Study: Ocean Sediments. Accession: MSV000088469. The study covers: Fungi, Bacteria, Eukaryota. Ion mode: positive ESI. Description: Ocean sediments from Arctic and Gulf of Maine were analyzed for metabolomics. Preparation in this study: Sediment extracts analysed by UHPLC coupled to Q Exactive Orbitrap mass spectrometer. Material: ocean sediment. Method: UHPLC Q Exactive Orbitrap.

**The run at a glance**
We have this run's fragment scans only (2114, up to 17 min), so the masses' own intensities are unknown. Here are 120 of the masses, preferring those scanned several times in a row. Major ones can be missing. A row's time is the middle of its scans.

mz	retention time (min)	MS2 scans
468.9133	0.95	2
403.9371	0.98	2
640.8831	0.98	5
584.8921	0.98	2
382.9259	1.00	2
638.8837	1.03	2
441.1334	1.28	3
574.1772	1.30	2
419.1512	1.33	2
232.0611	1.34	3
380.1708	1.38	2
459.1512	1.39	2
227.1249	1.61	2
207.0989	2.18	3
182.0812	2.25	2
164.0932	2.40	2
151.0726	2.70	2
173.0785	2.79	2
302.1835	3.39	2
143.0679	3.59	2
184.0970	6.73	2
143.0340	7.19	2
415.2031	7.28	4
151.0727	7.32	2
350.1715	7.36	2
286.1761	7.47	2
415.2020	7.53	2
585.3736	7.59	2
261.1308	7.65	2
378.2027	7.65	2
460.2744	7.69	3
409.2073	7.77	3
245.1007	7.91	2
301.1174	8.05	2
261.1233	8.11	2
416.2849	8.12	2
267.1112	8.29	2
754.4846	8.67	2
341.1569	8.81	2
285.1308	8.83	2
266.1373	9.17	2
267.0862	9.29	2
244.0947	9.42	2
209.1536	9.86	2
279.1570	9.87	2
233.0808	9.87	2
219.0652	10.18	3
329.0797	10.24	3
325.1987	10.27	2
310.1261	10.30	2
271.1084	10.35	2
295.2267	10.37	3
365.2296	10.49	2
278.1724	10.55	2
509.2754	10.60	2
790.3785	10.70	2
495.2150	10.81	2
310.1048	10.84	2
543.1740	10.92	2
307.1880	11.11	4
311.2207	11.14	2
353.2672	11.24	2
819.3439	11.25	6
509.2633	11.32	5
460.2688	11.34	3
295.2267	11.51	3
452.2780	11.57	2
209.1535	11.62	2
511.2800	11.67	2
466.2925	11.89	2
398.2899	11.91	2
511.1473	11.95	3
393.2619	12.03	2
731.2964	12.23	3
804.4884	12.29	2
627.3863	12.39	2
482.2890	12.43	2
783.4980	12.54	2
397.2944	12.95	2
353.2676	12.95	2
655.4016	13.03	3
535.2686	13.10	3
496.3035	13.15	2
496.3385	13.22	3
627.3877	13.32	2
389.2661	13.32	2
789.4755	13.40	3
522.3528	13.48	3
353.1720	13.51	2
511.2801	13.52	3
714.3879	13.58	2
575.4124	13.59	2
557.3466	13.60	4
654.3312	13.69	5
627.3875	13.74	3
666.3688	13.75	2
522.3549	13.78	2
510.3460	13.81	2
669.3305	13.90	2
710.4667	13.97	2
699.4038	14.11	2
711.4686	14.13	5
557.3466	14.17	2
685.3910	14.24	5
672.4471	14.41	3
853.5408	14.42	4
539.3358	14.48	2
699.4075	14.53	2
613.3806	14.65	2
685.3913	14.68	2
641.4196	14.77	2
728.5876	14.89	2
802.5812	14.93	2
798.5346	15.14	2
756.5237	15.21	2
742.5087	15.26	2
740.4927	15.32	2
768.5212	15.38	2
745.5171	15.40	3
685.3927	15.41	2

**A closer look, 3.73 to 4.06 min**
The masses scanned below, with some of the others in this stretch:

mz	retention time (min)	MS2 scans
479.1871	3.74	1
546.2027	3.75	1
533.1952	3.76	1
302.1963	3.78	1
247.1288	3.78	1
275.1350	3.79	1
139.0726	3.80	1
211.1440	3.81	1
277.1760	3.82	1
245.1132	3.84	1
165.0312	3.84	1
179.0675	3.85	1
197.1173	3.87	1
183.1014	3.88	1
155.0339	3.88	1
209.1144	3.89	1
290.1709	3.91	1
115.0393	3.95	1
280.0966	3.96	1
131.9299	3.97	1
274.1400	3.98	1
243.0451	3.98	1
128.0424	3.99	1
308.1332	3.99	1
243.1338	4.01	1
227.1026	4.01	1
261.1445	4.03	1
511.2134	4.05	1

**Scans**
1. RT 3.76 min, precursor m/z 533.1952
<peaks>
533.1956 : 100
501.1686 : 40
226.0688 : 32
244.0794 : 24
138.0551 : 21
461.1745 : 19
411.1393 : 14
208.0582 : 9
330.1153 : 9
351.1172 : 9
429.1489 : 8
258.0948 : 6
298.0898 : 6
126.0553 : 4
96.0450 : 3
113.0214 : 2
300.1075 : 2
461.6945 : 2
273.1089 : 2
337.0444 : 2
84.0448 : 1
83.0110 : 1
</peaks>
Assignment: C20H34N2NaO13+; most likely C20H34N2O13 as [M+Na]+. No structure assigned. Estimated probability 0.99. Likely class: Organooxygen compounds.
Peaks: 96.0450: C5H6NO+; 113.0214: C3H6NaO3+; 126.0553: C6H8NO2+; 138.0551: C7H8NO2+; 208.0582: C8H11NNaO4+; 226.0688: C8H13NNaO5+; 244.0794: C8H15NNaO6+; 258.0948: C9H17NNaO6+; 298.0898: C11H17NNaO7+; 300.1075: C13H18NO7+; 351.1172: C14H20N2NaO7+; 429.1489: C16H26N2NaO10+; 461.1745: C17H30N2NaO11+ (loss of C3H4O2); 501.1686: C19H30N2NaO12+ (loss of CH4O); 533.1956: precursor
Structure candidates for C20H34N2O13 [M+Na]+, most likely first: 18% COC1OC(CO)C(OC2OC(CO)C(O)C(O)C2NC(C)=O)C(OC(C)C(=O)O)C1NC(C)=O (in silico); 82% something else

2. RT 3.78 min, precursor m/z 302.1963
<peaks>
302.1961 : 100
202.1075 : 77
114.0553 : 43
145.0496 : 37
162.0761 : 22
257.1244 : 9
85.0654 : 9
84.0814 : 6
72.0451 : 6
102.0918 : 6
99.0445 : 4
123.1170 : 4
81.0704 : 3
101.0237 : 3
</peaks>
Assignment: Likely CC1(C)CC(O)CC(C)(C)N1CCOC(=O)CCC(=O)O (C15H27NO5, [M+H]+). Estimated probability 0.71.
Peaks: 72.0451: C3H6NO+; 81.0704: C6H9+; 84.0814: C5H10N+ tetrahydropyridinium (piperidine type); 85.0654: C5H9O+; 99.0445: C5H7O2+; 102.0918: C5H12NO+; 114.0553: C5H8NO2+; 123.1170: C9H15+; 145.0496: C6H9O4+; 162.0761: C6H12NO4+; 202.1075: C9H16NO4+; 302.1961: precursor
Structure candidates for C15H27NO5 [M+H]+, most likely first: 71% CC1(C)CC(O)CC(C)(C)N1CCOC(=O)CCC(=O)O; 29% something else

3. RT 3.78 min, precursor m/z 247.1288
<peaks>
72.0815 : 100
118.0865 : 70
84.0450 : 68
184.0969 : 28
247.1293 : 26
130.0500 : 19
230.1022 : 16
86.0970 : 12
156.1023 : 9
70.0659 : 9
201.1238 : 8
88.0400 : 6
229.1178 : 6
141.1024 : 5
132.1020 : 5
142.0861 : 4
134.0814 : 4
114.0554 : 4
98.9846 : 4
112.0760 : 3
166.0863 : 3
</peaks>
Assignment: [M+H]+ of C10H18N2O5; best candidate, uncertain: gamma-glutamylvaline, CC(C)C(NC(=O)CCC(N)C(=O)O)C(=O)O. Estimated probability 0.69. Likely class: Carboxylic acids and derivatives.
Peaks: 70.0659: C4H8N+; 72.0815: C4H10N+; 84.0450: C4H6NO+; 86.0970: C5H12N+; 88.0400: C3H6NO2+; 118.0865: C5H12NO2+; 130.0500: C5H8NO3+; 132.1020: C6H14NO2+; 134.0814: C5H12NO3+; 141.1024: C7H13N2O+; 142.0861: C7H12NO2+; 156.1023: C8H14NO2+ (loss of C2H5NO3); 184.0969: C9H14NO3+ (loss of CH5NO2); 201.1238: C9H17N2O3+ (loss of CH2O2); 230.1022: C10H16NO5+ (loss of NH3); 247.1293: precursor
Structure candidates for C10H18N2O5 [M+H]+, most likely first: 69% gamma-glutamylvaline, CC(C)C(NC(=O)CCC(N)C(=O)O)C(=O)O; 4% 2-amino-5-[[(1S)-1-carboxybutyl]amino]-5-oxopentanoic acid, CCCC(NC(=O)CCC(N)C(=O)O)C(=O)O; 27% something else

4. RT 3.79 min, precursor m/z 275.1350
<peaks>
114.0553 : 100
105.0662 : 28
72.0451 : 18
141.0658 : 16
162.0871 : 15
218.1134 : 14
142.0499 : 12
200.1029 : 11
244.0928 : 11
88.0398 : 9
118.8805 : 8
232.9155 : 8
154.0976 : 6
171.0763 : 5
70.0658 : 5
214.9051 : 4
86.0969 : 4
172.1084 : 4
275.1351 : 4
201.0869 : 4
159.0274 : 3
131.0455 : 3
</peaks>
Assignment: C10H19N4O5+; most likely C10H18N4O5 as [M+H]+. No structure assigned. Estimated probability 0.98.
Peaks: 70.0658: C4H8N+; 72.0451: C3H6NO+; 86.0969: C5H12N+; 88.0398: C3H6NO2+; 105.0662: C3H9N2O2+; 114.0553: C5H8NO2+; 141.0658: C6H9N2O2+; 142.0499: C6H8NO3+; 154.0976: C7H12N3O+; 162.0871: C5H12N3O3+; 171.0763: C7H11N2O3+; 200.1029: C8H14N3O3+ (loss of C2H5NO2); 218.1134: C8H16N3O4+ (loss of C2H3NO); 244.0928: C9H14N3O5+ (loss of CH5N); 275.1351: precursor

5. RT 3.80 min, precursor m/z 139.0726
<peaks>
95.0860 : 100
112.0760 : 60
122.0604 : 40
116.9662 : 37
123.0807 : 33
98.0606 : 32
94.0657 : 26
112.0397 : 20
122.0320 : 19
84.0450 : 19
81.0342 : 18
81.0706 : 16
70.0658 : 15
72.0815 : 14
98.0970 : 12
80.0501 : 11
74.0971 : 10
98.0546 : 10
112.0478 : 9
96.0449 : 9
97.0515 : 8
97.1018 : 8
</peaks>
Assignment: Ion formula probably C4H7N6+. This spectrum alone may not be enough to confirm it. Some main peaks are unassigned, so the spectrum may be mixed.

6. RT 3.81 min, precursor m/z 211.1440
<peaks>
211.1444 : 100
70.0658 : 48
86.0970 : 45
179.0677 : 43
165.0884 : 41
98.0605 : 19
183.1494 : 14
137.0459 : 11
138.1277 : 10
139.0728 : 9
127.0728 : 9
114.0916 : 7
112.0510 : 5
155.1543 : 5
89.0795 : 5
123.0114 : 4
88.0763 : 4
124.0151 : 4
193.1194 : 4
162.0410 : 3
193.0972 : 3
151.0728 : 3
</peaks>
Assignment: [M+H]+ of C11H18N2O2; a weak lead is Cyclo(proline-leucine), CC(C)CC1NC(=O)C2CCCN2C1=O or something close to it. Estimated probability 0.58. Likely class: Carboxylic acids and derivatives.
Peaks: 70.0658: C4H8N+; 86.0970: C5H12N+; 88.0763: C4H10NO+; 98.0605: C5H8NO+; 114.0916: C6H12NO+ (loss of C5H7NO); 138.1277: C9H16N+ (loss of C2H3NO2); 155.1543: C9H19N2+ (loss of C2O2); 183.1494: C10H19N2O+ (loss of CO); 211.1444: precursor

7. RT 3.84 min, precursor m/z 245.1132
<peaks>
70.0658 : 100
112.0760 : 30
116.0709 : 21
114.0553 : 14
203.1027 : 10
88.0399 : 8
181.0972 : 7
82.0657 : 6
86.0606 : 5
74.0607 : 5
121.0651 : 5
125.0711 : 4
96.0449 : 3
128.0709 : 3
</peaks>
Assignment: C10H17N2O5+; most likely C10H16N2O5 as [M+H]+. No structure assigned. Estimated probability 0.98. Likely class: Carboxylic acids and derivatives.
Peaks: 70.0658: C4H8N+; 74.0607: C3H8NO+; 82.0657: C5H8N+; 86.0606: C4H8NO+; 88.0399: C3H6NO2+; 112.0760: C6H10NO+; 114.0553: C5H8NO2+; 116.0709: C5H10NO2+; 121.0651: C8H9O+; 125.0711: C6H9N2O+; 181.0972: C9H13N2O2+ (loss of CH2O2 + H2O); 203.1027: C8H15N2O4+ (loss of C2H2O)
Structure candidates for C10H16N2O5 [M+H]+, most likely first: 9% CC(=O)N1CCCC1C(=O)NC(CO)C(=O)O (in silico); 3% Prolylglutamic acid, O=C(O)CCC(NC(=O)C1CCCN1)C(=O)O; 88% something else

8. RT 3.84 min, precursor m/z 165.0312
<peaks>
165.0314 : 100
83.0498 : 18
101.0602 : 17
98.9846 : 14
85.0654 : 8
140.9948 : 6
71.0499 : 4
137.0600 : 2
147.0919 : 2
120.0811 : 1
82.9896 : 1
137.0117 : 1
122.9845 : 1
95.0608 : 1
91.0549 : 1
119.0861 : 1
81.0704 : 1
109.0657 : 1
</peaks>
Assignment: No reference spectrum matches. Formula candidates: C5H10O4P+ 0.68; C6H10ClO3+ 0.12. If right, neutral C5H9O4P, [M+H]+. If C5H10O4P+: fragment formulas: 122.9845 C2H4O4P+, 98.9846 H4O4P+, 85.0654 C5H9O+, 83.0498 C5H7O+, 82.9896 H4O3P+, 71.0499 C4H7O+. Mass differences fit HPO3 to 85.0654.

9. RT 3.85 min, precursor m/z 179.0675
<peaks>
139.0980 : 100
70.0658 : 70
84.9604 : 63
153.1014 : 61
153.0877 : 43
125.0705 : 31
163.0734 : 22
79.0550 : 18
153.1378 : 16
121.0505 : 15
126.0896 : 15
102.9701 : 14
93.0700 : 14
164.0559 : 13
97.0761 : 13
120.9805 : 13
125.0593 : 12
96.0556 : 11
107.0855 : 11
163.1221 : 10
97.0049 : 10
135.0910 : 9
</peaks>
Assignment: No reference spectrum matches. No confident formula. Fragments with one fitting formula: 107.0855 C8H11+, 97.0761 C5H9N2+, 96.0556 C4H6N3+, 93.0700 C7H9+.

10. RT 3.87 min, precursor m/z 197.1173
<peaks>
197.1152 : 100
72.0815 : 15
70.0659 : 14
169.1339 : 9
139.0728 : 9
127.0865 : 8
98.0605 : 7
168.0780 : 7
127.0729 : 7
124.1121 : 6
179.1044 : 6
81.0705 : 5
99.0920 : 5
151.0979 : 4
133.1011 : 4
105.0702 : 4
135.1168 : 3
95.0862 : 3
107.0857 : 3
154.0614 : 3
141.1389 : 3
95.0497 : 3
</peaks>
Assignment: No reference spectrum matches. No confident formula. Mass differences fit CH2O2 + H2O to 133.1011. Fragments with one fitting formula: 154.0614 C6H8N3O2+, 135.1168 C10H15+, 133.1011 C10H13+, 127.0865 C6H11N2O+, 124.1121 C8H14N+, 107.0857 C8H11+, 105.0702 C8H9+, 95.0862 C7H11+, 95.0497 C6H7O+, 81.0705 C6H9+, 72.0815 C4H10N+.

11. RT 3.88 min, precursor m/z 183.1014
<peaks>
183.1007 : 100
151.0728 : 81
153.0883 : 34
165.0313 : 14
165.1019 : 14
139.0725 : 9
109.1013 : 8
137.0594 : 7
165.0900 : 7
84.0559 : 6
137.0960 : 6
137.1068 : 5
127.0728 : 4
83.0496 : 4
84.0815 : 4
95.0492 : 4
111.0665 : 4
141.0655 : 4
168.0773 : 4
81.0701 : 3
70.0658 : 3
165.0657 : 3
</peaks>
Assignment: Ion formula probably C10H15O3+.

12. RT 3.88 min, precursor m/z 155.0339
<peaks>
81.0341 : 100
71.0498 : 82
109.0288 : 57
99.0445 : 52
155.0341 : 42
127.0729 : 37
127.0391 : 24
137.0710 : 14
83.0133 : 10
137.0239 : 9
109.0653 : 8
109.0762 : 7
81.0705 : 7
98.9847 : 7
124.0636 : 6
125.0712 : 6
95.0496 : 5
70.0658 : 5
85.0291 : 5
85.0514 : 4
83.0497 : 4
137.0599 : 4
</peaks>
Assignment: Tentative: patulin (C7H6O4, [M+H]+), O=C1C=C2C(=CCOC2O)O1, or a close isomer. (Organoheterocyclic compounds / Pyrans).
Peaks: 71.0498: C4H7O+ (loss of C3O3); 81.0341: C5H5O+ (loss of C2H2O3); 83.0133: C4H3O2+ (loss of C3H4O2); 83.0497: C5H7O+ (loss of C2O3); 85.0291: C4H5O2+ (loss of C3H2O2); 99.0445: C5H7O2+ (loss of C2O2); 109.0288: C6H5O2+ (loss of CH2O2); 127.0391: C6H7O3+ (loss of CO); 137.0239: C7H5O3+ (loss of H2O); 155.0341: precursor

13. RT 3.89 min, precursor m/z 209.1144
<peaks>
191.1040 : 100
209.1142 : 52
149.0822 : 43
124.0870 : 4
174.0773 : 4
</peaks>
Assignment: Ion formula probably C8H13N6O+. Estimated probability 0.67.
Peaks: 124.0870: C6H10N3+ (loss of C2H3N3O); 149.0822: C7H9N4+ (loss of CH4N2O); 174.0773: C8H8N5+ (loss of H2O + NH3); 191.1040: C8H11N6+ (loss of H2O); 209.1142: precursor

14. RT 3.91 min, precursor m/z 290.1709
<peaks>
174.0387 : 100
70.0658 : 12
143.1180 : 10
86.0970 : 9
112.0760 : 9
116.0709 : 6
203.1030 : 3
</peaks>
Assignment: Ion formula probably C12H24N3O5+. This spectrum alone may not be enough to confirm it.

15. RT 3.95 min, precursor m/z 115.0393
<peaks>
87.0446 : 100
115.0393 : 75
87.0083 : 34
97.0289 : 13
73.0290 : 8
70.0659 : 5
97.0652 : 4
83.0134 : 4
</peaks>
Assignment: Ion formula C5H7O3+; adduct and structure open. May be an in-source fragment. Estimated probability 1.00.
Peaks: 73.0290: C3H5O2+ (loss of C2H2O); 87.0083: C3H3O3+ (loss of C2H4); 87.0446: C4H7O2+ (loss of CO); 97.0289: C5H5O2+ (loss of H2O); 115.0393: precursor

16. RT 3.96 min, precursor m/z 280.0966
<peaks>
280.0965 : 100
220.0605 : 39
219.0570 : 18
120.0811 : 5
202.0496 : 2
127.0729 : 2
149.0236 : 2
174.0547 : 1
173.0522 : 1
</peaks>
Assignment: Likely calcium adduct ion: CaC11H18N3O3+. Estimated probability 0.67.

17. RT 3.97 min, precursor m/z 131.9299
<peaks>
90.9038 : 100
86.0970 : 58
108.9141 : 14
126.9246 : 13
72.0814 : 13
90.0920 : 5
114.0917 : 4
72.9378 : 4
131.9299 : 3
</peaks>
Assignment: Likely inorganic or metal-containing ion. Estimated probability 0.80.

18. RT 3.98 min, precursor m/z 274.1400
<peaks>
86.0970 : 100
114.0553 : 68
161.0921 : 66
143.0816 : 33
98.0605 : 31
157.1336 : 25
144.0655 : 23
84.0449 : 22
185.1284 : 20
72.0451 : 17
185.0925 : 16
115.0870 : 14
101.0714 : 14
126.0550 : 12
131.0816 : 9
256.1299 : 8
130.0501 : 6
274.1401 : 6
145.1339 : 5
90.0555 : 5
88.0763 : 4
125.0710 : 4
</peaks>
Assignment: C11H20N3O5+; most likely C11H19N3O5 as [M+H]+. No structure assigned. Estimated probability 0.94.
Peaks: 72.0451: C3H6NO+; 84.0449: C4H6NO+; 86.0970: C5H12N+; 88.0763: C4H10NO+; 90.0555: C3H8NO2+; 98.0605: C5H8NO+; 101.0714: C4H9N2O+; 114.0553: C5H8NO2+; 115.0870: C5H11N2O+; 126.0550: C6H8NO2+; 130.0501: C5H8NO3+; 131.0816: C5H11N2O2+; 143.0816: C6H11N2O2+; 144.0655: C6H10NO3+; 145.1339: C7H17N2O+; 157.1336: C8H17N2O+; 161.0921: C6H13N2O3+; 185.0925: C8H13N2O3+ (loss of C3H7NO2); 185.1284: C9H17N2O2+ (loss of C2H3NO3); 256.1299: C11H18N3O4+ (loss of H2O); 274.1401: precursor
Structure candidates for C11H19N3O5 [M+H]+, most likely first: 18% CC(=O)NC(C)C(=O)NC(C)C(=O)NC(C)C(=O)O; 3% CC(=O)NCCC(=O)NCCC(=O)NC(C)C(=O)O (in silico); 79% something else

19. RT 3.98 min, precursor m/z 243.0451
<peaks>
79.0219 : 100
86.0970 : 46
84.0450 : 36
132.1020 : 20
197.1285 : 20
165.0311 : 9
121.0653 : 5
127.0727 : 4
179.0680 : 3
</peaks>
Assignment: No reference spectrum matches. No confident formula. Fragments with one fitting formula: 84.0450 C4H6NO+.

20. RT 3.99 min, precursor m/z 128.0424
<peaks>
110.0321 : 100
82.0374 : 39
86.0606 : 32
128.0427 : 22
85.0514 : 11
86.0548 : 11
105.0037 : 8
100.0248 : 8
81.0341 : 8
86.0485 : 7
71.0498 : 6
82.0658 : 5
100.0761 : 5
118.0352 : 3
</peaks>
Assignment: Ion formula C6H7O3+; adduct and structure open. What was isolated is the M+1 isotope of that ion.

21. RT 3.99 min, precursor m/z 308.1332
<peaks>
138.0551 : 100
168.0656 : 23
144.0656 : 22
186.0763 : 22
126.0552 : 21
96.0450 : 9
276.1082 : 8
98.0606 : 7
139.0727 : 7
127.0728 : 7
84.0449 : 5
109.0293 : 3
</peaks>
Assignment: [M+H]+ of C12H21NO8; a weak lead is COC1OC(CO)C(O)C(OC(C)C(=O)O)C1NC(C)=O or something close to it. Estimated probability 0.52. Likely class: Organooxygen compounds.
Peaks: 84.0449: C4H6NO+; 96.0450: C5H6NO+; 98.0606: C5H8NO+; 126.0552: C6H8NO2+; 138.0551: C7H8NO2+; 144.0656: C6H10NO3+; 168.0656: C8H10NO3+; 186.0763: C8H12NO4+; 276.1082: C11H18NO7+ (loss of CH4O)
Structure candidates for C12H21NO8 [M+H]+, most likely first: 29% COC1OC(CO)C(O)C(OC(C)C(=O)O)C1NC(C)=O; 71% something else

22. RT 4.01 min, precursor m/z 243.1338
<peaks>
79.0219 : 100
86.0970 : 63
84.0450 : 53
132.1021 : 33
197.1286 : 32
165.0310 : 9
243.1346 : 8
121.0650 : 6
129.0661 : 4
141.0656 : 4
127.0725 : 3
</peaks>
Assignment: Ion formula C11H19N2O4+; adduct and structure open. Estimated probability 1.00. Likely class: Carboxylic acids and derivatives.
Peaks: 84.0450: C4H6NO+; 86.0970: C5H12N+; 121.0650: C8H9O+; 129.0661: C5H9N2O2+; 132.1021: C6H14NO2+; 197.1286: C10H17N2O2+ (loss of CH2O2); 243.1346: precursor

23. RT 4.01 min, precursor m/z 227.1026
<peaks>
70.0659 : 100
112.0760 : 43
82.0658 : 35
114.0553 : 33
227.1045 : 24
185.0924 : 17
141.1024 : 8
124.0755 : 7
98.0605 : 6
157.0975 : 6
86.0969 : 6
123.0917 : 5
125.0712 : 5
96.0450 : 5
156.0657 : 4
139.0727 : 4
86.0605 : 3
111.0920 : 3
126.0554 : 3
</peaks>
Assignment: Ion formula C10H15N2O4+; adduct and structure open. Estimated probability 0.99. Likely class: Carboxylic acids and derivatives.
Peaks: 70.0659: C4H8N+; 82.0658: C5H8N+; 86.0969: C5H12N+; 96.0450: C5H6NO+; 98.0605: C5H8NO+; 112.0760: C6H10NO+; 114.0553: C5H8NO2+; 123.0917: C7H11N2+; 124.0755: C7H10NO+; 125.0712: C6H9N2O+; 141.1024: C7H13N2O+ (loss of C3H2O3); 156.0657: C7H10NO3+ (loss of C3H5NO); 157.0975: C7H13N2O2+ (loss of C3H2O2); 185.0924: C8H13N2O3+ (loss of C2H2O); 227.1045: precursor

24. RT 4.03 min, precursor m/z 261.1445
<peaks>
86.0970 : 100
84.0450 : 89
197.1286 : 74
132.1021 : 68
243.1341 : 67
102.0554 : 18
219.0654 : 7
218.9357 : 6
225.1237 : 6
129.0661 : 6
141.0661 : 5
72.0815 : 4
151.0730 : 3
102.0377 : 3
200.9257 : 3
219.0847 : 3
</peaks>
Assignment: C11H21N2O5+; most likely C11H20N2O5 as [M+H]+. No structure assigned. Estimated probability 0.97. Likely class: Carboxylic acids and derivatives.
Peaks: 72.0815: C4H10N+; 84.0450: C4H6NO+; 86.0970: C5H12N+; 102.0554: C4H8NO2+; 129.0661: C5H9N2O2+; 132.1021: C6H14NO2+; 141.0661: C6H9N2O2+; 197.1286: C10H17N2O2+ (loss of CH2O2 + H2O); 225.1237: C11H17N2O3+ (loss of 2 H2O); 243.1341: C11H19N2O4+ (loss of H2O)
Structure candidates for C11H20N2O5 [M+H]+, most likely first: 43% glutamylisoleucine, CCC(C)C(NC(=O)C(N)CCC(=O)O)C(=O)O; 3% Glu-Leu, CC(C)CC(NC(=O)C(N)CCC(=O)O)C(=O)O; 3% gamma-Glu-Ile, CCC(C)C(NC(=O)CCC(N)C(=O)O)C(=O)O; 51% something else

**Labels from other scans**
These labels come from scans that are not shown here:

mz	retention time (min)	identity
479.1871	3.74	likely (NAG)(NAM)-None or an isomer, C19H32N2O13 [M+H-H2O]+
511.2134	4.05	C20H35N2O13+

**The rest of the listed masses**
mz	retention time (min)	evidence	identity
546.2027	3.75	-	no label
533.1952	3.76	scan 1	probably C20H34N2O13 [M+Na]+
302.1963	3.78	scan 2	likely CC1(C)CC(O)CC(C)(C)N1CCOC(=O)CCC(=O)O, C15H27NO5 [M+H]+, usually a lab contaminant
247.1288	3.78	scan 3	tentatively gamma-glutamylvaline, C10H18N2O5 [M+H]+
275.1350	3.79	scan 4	probably C10H18N4O5 [M+H]+
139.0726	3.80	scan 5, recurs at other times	tentatively C4H7N6+ (the spectrum may be mixed) (perhaps background, or a peak's tail)
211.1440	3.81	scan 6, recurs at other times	tentatively Cyclo(proline-leucine) or an isomer, C11H18N2O2 [M+H]+ (perhaps background, or a peak's tail)
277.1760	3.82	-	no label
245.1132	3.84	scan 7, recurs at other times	probably C10H16N2O5 [M+H]+ (perhaps background, or a peak's tail)
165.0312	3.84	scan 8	no label
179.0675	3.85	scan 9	no label
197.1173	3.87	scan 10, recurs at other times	no label (perhaps background, or a peak's tail)
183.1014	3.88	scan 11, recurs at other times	tentatively C10H15O3+ (perhaps background, or a peak's tail)
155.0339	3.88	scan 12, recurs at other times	tentatively patulin or an isomer, C7H6O4 [M+H]+ (perhaps background, or a peak's tail)
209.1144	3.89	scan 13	tentatively C8H13N6O+
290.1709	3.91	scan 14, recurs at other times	tentatively C12H24N3O5+ (perhaps background, or a peak's tail)
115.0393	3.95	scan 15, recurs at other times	C5H7O3+ (perhaps background, or a peak's tail)
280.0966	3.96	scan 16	probably a calcium adduct ion
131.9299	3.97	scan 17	probably an inorganic or metal-containing ion
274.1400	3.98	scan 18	probably C11H19N3O5 [M+H]+
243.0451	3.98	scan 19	no label
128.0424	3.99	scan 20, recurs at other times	perhaps an isotope peak of C6H7O3+ (perhaps background, or a peak's tail)
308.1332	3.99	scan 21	tentatively COC1OC(CO)C(O)C(OC(C)C(=O)O)C1NC(C)=O or an isomer, C12H21NO8 [M+H]+
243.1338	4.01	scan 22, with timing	probably [M+H-H2O]+ of the molecule that gives 261.1445 (C11H20N2O5)
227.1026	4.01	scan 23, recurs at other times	C10H15N2O4+ (perhaps background, or a peak's tail)
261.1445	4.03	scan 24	probably C11H20N2O5 [M+H]+

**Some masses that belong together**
- At 4.03 min, 2 masses probably come from one molecule, C11H20N2O5: 261.1445 [M+H]+ and 243.1338 [M+H-H2O]+.